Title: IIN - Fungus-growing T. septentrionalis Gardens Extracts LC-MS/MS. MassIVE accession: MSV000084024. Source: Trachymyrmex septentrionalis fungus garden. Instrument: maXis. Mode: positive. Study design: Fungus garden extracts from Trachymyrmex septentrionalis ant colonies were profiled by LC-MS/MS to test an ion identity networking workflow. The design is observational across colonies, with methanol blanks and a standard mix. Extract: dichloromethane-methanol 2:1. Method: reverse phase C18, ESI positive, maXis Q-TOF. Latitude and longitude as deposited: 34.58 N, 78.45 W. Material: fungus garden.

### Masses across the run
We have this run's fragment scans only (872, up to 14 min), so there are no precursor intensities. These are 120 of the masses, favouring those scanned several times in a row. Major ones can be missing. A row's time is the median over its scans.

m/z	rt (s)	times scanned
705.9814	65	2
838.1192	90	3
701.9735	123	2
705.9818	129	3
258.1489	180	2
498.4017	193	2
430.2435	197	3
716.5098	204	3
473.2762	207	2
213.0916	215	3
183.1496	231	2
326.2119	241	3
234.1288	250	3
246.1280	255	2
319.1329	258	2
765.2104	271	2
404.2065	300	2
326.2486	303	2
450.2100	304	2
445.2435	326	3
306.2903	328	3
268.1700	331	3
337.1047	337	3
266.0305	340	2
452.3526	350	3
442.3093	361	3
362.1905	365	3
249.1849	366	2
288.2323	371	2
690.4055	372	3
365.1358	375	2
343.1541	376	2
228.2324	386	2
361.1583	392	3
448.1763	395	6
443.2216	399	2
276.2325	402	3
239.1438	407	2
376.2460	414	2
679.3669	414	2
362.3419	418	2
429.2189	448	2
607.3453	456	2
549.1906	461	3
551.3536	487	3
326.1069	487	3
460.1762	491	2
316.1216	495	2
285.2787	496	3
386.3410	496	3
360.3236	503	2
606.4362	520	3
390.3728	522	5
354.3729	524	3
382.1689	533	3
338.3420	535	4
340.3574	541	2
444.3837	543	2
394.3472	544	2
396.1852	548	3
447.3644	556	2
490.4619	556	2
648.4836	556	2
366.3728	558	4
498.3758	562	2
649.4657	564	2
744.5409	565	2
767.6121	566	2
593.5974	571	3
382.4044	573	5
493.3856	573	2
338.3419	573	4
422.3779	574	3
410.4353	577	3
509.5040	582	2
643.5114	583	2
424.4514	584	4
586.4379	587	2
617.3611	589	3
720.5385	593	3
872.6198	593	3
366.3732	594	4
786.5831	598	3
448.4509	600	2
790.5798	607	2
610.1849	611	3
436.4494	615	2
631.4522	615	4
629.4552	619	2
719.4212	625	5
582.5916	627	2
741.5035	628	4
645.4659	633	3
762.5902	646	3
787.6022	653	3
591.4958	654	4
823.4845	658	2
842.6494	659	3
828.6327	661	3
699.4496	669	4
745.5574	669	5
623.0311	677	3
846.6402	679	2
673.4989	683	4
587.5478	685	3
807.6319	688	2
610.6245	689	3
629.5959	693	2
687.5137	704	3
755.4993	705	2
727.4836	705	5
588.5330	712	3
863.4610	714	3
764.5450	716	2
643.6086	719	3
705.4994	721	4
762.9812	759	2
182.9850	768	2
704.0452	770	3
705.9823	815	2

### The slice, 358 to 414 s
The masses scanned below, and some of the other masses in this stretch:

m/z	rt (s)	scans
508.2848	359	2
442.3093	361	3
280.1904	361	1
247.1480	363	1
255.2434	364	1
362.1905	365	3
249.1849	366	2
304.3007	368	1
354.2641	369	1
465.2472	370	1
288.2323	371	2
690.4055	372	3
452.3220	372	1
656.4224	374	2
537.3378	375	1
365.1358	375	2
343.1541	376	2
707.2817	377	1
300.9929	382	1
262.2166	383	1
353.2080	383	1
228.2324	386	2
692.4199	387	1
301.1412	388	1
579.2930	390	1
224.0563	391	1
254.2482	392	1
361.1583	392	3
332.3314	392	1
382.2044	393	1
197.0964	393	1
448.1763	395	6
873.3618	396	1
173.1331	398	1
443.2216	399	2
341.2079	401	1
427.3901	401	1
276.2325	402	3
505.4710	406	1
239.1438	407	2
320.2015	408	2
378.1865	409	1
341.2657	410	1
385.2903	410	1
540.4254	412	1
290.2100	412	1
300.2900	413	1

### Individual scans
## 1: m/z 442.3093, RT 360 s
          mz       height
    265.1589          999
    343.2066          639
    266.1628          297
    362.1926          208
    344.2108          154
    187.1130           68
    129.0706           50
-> Ion formula probably C31H40NO+. Estimated probability 0.54.
Peak formulas, by exact mass: 129.0706: C10H9+; 187.1130: C13H15O+; 265.1589: C19H21O+ loss of C12H19N; 343.2066: C25H27O+ loss of C6H13N

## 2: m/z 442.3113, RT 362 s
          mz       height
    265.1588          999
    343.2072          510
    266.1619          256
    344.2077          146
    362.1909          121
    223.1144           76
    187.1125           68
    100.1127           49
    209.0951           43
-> Ion formula probably C31H40NO+. Estimated probability 0.54.
Peak formulas, by exact mass: 100.1127: C6H14N+; 187.1125: C13H15O+; 209.0951: C15H13O+; 265.1588: C19H21O+ loss of C12H19N; 343.2072: C25H27O+ loss of C6H13N

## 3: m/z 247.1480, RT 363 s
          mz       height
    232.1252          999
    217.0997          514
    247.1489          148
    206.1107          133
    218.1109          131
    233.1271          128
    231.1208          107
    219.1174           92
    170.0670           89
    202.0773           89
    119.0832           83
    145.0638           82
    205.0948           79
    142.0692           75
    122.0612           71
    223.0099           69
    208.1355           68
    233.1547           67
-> Ranked ion formulas (unconfirmed): C19H19+, score 0.79. If C19H19+: fragment formulas: 219.1174 C17H15+, 217.0997 C17H13+. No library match.

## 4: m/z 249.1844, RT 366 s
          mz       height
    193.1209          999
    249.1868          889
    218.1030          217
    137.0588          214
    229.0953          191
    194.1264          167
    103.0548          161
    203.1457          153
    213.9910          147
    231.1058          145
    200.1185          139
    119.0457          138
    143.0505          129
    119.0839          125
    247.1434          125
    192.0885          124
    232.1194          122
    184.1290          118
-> Ion C16H25O2+, likely [M+H]+ of C16H24O2; structure open.

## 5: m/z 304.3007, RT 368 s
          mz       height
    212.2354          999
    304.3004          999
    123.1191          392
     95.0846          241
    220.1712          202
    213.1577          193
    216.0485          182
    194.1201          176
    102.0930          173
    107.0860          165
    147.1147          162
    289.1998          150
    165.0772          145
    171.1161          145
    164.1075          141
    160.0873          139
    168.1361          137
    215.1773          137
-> Ion formula probably C21H38N+. Much of the strong signal is not assigned to this ion.

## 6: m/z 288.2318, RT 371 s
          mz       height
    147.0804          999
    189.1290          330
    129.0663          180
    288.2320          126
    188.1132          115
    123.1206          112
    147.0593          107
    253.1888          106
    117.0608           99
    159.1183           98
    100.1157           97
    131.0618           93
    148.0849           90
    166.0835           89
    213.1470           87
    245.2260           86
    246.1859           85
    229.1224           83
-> Ion formula probably C19H30NO+. Estimated probability 0.81.
Peak formulas, by exact mass: 147.0804: C10H11O+ loss of C9H19N; 245.2260: C18H29+ loss of HNCO; 246.1859: C16H24NO+ loss of C3H6; 288.2320: C19H30NO+ precursor

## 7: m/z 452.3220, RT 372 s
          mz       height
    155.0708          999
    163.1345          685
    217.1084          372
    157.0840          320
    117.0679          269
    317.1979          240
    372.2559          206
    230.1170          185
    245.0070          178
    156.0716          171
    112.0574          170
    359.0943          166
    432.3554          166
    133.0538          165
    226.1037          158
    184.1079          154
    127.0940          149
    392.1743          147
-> Ion formula probably C22H46NO8+.

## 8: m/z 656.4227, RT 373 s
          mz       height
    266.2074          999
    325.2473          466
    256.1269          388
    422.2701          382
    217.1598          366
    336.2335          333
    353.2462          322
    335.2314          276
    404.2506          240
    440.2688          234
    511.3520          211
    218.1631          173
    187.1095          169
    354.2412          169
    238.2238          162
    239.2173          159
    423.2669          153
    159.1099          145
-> Ion C32H58N5O9+, likely [M+H]+ of C32H57N5O9; structure open. Estimated probability 0.74.
Peak formulas, by exact mass: 217.1598: C15H21O+; 266.2074: C11H28N3O4+; 325.2473: C18H33N2O3+; 336.2335: C23H30NO+; 423.2669: C19H39N2O8+; 440.2688: C17H38N5O8+
Ranked candidates for C32H57N5O9 [M+H]+: Stephensiolide G, CCCCCCCCCCCC(=O)NC1C(=O)NC(CO)C(=O)NC(CO)C(=O)NC(C(C)C)C(=O)NC(C(C)C)C(=O)OC1C 20%; other 80%

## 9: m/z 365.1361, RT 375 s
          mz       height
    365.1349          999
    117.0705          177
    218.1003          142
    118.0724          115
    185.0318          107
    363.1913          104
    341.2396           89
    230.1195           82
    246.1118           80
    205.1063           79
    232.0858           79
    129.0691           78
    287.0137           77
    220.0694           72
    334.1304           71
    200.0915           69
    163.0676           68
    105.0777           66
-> Ion formula probably C20H22NaO5+. Another ion of the same compound would help confirm this.

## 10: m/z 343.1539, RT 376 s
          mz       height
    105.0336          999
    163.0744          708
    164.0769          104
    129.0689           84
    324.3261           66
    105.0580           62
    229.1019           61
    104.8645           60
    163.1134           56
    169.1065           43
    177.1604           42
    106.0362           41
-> [M+H]+ of C20H22O5; a weak lead is Di(propylene glycol) dibenzoate, CC(COCC(C)OC(=O)c1ccccc1)OC(=O)c1ccccc1 or something close to it. Estimated probability 0.57. Likely class: Benzene and substituted derivatives.
Peak formulas, by exact mass: 105.0336: C7H5O+; 129.0689: C10H9+; 163.0744: C10H11O2+ loss of C10H12O3; 229.1019: C18H13+
Ranked candidates for C20H22O5 [M+H]+: Di(propylene glycol) dibenzoate, CC(COCC(C)OC(=O)c1ccccc1)OC(=O)c1ccccc1 43%; 2-(2-benzoyloxypropoxy)propyl benzoate, CC(COC(=O)c1ccccc1)OCC(C)OC(=O)c1ccccc1 11%; 3-(2-benzoyloxypropoxy)propyl benzoate, CC(COCCCOC(=O)c1ccccc1)OC(=O)c1ccccc1 11%; 3-(3-benzoyloxypropoxy)propyl benzoate, O=C(OCCCOCCCOC(=O)c1ccccc1)c1ccccc1 11%; other 24%

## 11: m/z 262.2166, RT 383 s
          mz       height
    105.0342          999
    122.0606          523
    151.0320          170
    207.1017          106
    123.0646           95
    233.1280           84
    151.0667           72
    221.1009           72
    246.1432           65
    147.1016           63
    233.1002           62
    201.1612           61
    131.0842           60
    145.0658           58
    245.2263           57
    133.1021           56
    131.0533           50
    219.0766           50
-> Ion formula probably C17H28NO+. Estimated probability 0.57. Likely class: Benzene and substituted derivatives.
Peak formulas, by exact mass: 105.0342: C7H5O+ loss of C10H23N; 122.0606: C7H8NO+ loss of C10H20; 131.0842: C10H11+ loss of C7H17NO; 133.1021: C10H13+ loss of C7H15NO
Ranked candidates for C17H27NO [M+H]+: N-decylbenzamide, CCCCCCCCCCNC(=O)c1ccccc1 20%; N-decan-2-ylbenzamide, CCCCCCCCC(C)NC(=O)c1ccccc1 3%; other 77%

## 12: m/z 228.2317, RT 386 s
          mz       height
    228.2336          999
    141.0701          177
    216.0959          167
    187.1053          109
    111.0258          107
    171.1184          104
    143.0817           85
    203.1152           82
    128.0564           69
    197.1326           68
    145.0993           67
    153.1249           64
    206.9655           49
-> Ion formula probably C14H30NO+. A better scan would help confirm this.

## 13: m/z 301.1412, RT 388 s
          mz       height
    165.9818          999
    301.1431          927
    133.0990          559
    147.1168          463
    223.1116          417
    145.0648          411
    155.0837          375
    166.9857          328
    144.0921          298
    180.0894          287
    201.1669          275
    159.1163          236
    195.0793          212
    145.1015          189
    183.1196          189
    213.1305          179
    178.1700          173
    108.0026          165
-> Ion formula probably C16H22NaO4+. Another ion of the same compound would help confirm this.

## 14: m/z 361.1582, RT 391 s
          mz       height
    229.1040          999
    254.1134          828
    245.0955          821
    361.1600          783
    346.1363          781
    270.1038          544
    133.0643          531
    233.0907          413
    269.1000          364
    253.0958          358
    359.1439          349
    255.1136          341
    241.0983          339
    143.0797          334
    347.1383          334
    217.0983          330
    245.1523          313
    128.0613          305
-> Ranked ion formulas (unconfirmed): C19H25N2O3S+, score 0.70. The first would be C19H24N2O3S as [M+H]+. If C19H25N2O3S+: peaks explained: 269.1000 C17H17OS+, 255.1136 C15H15N2O2+, 253.0958 C15H13N2O2+, 245.1523 C16H21O2+, 233.0907 C12H13N2O3+, 229.1040 C15H17S+, 217.0983 C12H13N2O2+, 133.0643 C9H9O+. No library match.

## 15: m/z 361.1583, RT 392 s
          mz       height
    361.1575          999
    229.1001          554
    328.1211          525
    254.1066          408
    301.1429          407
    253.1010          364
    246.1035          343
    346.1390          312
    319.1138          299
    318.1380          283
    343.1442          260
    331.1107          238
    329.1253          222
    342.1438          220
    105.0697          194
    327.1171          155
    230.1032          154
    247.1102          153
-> Ion formula probably C27H21O+.

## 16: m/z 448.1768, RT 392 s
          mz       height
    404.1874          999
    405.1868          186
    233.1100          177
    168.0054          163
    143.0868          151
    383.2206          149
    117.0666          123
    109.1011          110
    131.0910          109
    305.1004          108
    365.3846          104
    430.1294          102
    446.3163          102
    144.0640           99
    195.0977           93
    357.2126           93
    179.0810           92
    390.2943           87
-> Losses from the precursor: CO2 to 404.1874. Small ions: 109.1011 C8H13+. No confident formula. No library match.

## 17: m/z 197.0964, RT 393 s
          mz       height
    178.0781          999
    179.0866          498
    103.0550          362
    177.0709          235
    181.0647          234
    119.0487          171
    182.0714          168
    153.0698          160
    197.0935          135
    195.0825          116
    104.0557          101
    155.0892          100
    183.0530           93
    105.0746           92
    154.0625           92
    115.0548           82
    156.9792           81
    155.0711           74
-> Composition C14H13O+; not identified further. Estimated probability 0.92.
Peak formulas, by exact mass: 103.0550: C8H7+ loss of C6H6O; 115.0548: C9H7+ loss of C5H6O; 119.0487: C8H7O+ loss of C6H6; 153.0698: C12H9+ loss of C2H4O; 179.0866: C14H11+ loss of H2O; 181.0647: C13H9O+ loss of CH4
Ranked candidates for C14H12O [M+H]+: 4-naphthalen-2-ylbut-3-en-2-one, CC(=O)C=Cc1ccc2ccccc2c1 30%; other 70%

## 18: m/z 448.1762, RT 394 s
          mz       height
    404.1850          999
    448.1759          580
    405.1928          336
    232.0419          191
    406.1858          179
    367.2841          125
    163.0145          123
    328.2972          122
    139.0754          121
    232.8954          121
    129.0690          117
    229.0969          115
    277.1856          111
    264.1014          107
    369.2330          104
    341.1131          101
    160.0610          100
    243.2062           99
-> Losses from the precursor: CO2 to 404.1850. No confident formula. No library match.

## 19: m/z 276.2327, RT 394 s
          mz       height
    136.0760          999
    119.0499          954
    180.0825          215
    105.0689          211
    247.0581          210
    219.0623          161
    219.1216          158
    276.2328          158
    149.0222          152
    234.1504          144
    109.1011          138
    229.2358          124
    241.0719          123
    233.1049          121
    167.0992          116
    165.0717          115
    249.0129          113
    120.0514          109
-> Ion formula probably C18H30NO+. Estimated probability 0.57.
Peak formulas, by exact mass: 105.0689: C8H9+ loss of C10H21NO; 109.1011: C8H13+ loss of C10H17NO; 119.0499: C8H7O+ loss of C10H23N; 136.0760: C8H10NO+ loss of C10H20; 276.2328: C18H30NO+ precursor
Ranked candidates for C18H29NO [M+H]+: N-decyl-4-methylbenzamide, CCCCCCCCCCNC(=O)c1ccc(C)cc1 37%; N-decyl-2-methylbenzamide, CCCCCCCCCCNC(=O)c1ccccc1C 11%; other 52%

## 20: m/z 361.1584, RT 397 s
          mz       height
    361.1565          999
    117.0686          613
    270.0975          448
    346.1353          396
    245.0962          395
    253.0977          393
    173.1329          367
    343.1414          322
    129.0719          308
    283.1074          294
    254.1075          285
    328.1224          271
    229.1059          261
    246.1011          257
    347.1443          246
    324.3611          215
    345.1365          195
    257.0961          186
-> Losses from the precursor: C3H9NO2 to 270.0975. Small ions: 173.1329 C13H17+. Ranked ion formulas (unconfirmed): C19H25N2O3S+, score 0.22. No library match.

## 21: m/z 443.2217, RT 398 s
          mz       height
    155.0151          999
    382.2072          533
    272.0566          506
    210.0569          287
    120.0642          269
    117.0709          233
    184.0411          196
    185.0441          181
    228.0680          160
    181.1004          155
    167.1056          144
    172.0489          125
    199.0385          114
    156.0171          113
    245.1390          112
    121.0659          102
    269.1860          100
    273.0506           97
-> Small ions: 120.0642 C4H10NO3+, 117.0709 C9H9+. No confident formula. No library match.

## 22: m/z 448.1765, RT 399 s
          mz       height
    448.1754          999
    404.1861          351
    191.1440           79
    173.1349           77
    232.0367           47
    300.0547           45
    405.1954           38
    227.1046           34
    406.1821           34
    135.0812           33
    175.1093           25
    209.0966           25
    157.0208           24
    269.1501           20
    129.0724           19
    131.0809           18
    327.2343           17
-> Losses from the precursor: CO2 to 404.1861. Small ions: 135.0812 C9H11O+. No confident formula. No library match.

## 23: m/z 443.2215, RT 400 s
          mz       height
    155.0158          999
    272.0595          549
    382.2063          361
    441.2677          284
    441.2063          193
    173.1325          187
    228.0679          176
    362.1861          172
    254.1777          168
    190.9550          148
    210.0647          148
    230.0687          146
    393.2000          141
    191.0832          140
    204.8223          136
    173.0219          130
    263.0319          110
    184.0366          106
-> Small ions: 173.1325 C13H17+. No confident formula. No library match.

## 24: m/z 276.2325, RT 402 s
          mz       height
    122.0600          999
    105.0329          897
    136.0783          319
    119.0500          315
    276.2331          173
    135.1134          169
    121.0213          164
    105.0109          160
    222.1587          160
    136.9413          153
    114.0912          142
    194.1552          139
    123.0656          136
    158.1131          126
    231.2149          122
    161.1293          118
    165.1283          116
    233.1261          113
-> Ion C18H30NO+, likely [M+H]+ of C18H29NO; structure open. Estimated probability 0.81.
Peak formulas, by exact mass: 105.0329: C7H5O+ loss of C11H25N; 114.0912: C6H12NO+ loss of C12H18; 119.0500: C8H7O+ loss of C10H23N; 122.0600: C7H8NO+ loss of C11H22; 165.1283: C11H17O+ loss of C7H13N; 194.1552: C12H20NO+ loss of C6H10; 276.2331: C18H30NO+ precursor

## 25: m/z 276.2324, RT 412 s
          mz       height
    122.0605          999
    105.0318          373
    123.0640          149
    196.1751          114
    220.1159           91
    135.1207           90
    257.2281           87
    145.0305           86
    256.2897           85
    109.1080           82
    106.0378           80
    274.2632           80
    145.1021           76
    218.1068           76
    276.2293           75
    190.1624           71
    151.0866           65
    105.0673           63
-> Ion C18H30NO+, likely [M+H]+ of C18H29NO; structure open. Estimated probability 0.79.
Peak formulas, by exact mass: 122.0605: C7H8NO+ loss of C11H22; 145.1021: C11H13+ loss of C7H17NO; 276.2293: C18H30NO+ precursor

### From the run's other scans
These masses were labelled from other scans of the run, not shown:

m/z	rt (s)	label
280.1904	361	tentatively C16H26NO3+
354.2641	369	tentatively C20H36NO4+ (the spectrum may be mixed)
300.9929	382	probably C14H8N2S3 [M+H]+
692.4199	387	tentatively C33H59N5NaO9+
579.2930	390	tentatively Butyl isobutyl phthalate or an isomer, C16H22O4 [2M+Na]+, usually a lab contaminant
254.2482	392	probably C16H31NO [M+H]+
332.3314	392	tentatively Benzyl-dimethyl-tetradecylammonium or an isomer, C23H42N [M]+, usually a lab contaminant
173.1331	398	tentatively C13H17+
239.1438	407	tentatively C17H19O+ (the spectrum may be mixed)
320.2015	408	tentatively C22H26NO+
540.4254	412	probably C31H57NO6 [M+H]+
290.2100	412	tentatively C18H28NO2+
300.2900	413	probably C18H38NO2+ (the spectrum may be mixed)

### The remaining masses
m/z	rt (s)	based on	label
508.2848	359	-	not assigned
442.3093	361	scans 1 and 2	tentatively C31H40NO+
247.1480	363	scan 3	not assigned
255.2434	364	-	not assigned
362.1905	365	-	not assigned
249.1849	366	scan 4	probably C16H24O2 [M+H]+
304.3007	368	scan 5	tentatively C21H38N+ (the spectrum may be mixed)
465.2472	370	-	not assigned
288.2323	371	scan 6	tentatively C19H30NO+
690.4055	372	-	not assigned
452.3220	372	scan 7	tentatively C22H46NO8+
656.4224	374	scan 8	probably C32H57N5O9 [M+H]+
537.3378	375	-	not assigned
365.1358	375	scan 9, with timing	probably [M+Na]+ of the molecule that gives 343.1541 (tentatively Di(propylene glycol) dibenzoate or an isomer), usually a lab contaminant
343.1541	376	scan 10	tentatively Di(propylene glycol) dibenzoate or an isomer, C20H22O5 [M+H]+, usually a lab contaminant
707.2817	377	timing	probably [2M+Na]+ of the molecule that gives 343.1541 (tentatively Di(propylene glycol) dibenzoate or an isomer), usually a lab contaminant
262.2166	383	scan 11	tentatively C17H28NO+
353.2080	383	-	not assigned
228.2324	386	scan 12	tentatively C14H30NO+
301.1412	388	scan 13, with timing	probably [M+Na]+ of the molecule that gives 579.2930 (tentatively Butyl isobutyl phthalate or an isomer), usually a lab contaminant
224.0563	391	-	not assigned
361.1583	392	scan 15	tentatively C27H21O+
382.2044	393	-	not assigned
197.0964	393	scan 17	C14H13O+
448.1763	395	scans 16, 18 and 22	not assigned
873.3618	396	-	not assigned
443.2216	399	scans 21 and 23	not assigned
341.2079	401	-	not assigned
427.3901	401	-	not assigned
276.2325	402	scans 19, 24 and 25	probably C18H29NO [M+H]+
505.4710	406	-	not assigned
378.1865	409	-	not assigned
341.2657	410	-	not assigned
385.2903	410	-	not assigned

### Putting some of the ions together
- At 376 s, 3 masses probably come from one molecule, tentatively Di(propylene glycol) dibenzoate or an isomer (C20H22O5), usually a lab contaminant: 343.1541 [M+H]+, 365.1358 [M+Na]+ and 707.2817 [2M+Na]+.
- At 390 s, 2 masses probably come from one molecule, tentatively Butyl isobutyl phthalate or an isomer (C16H22O4), usually a lab contaminant: 579.2930 [2M+Na]+ and 301.1412 [M+Na]+.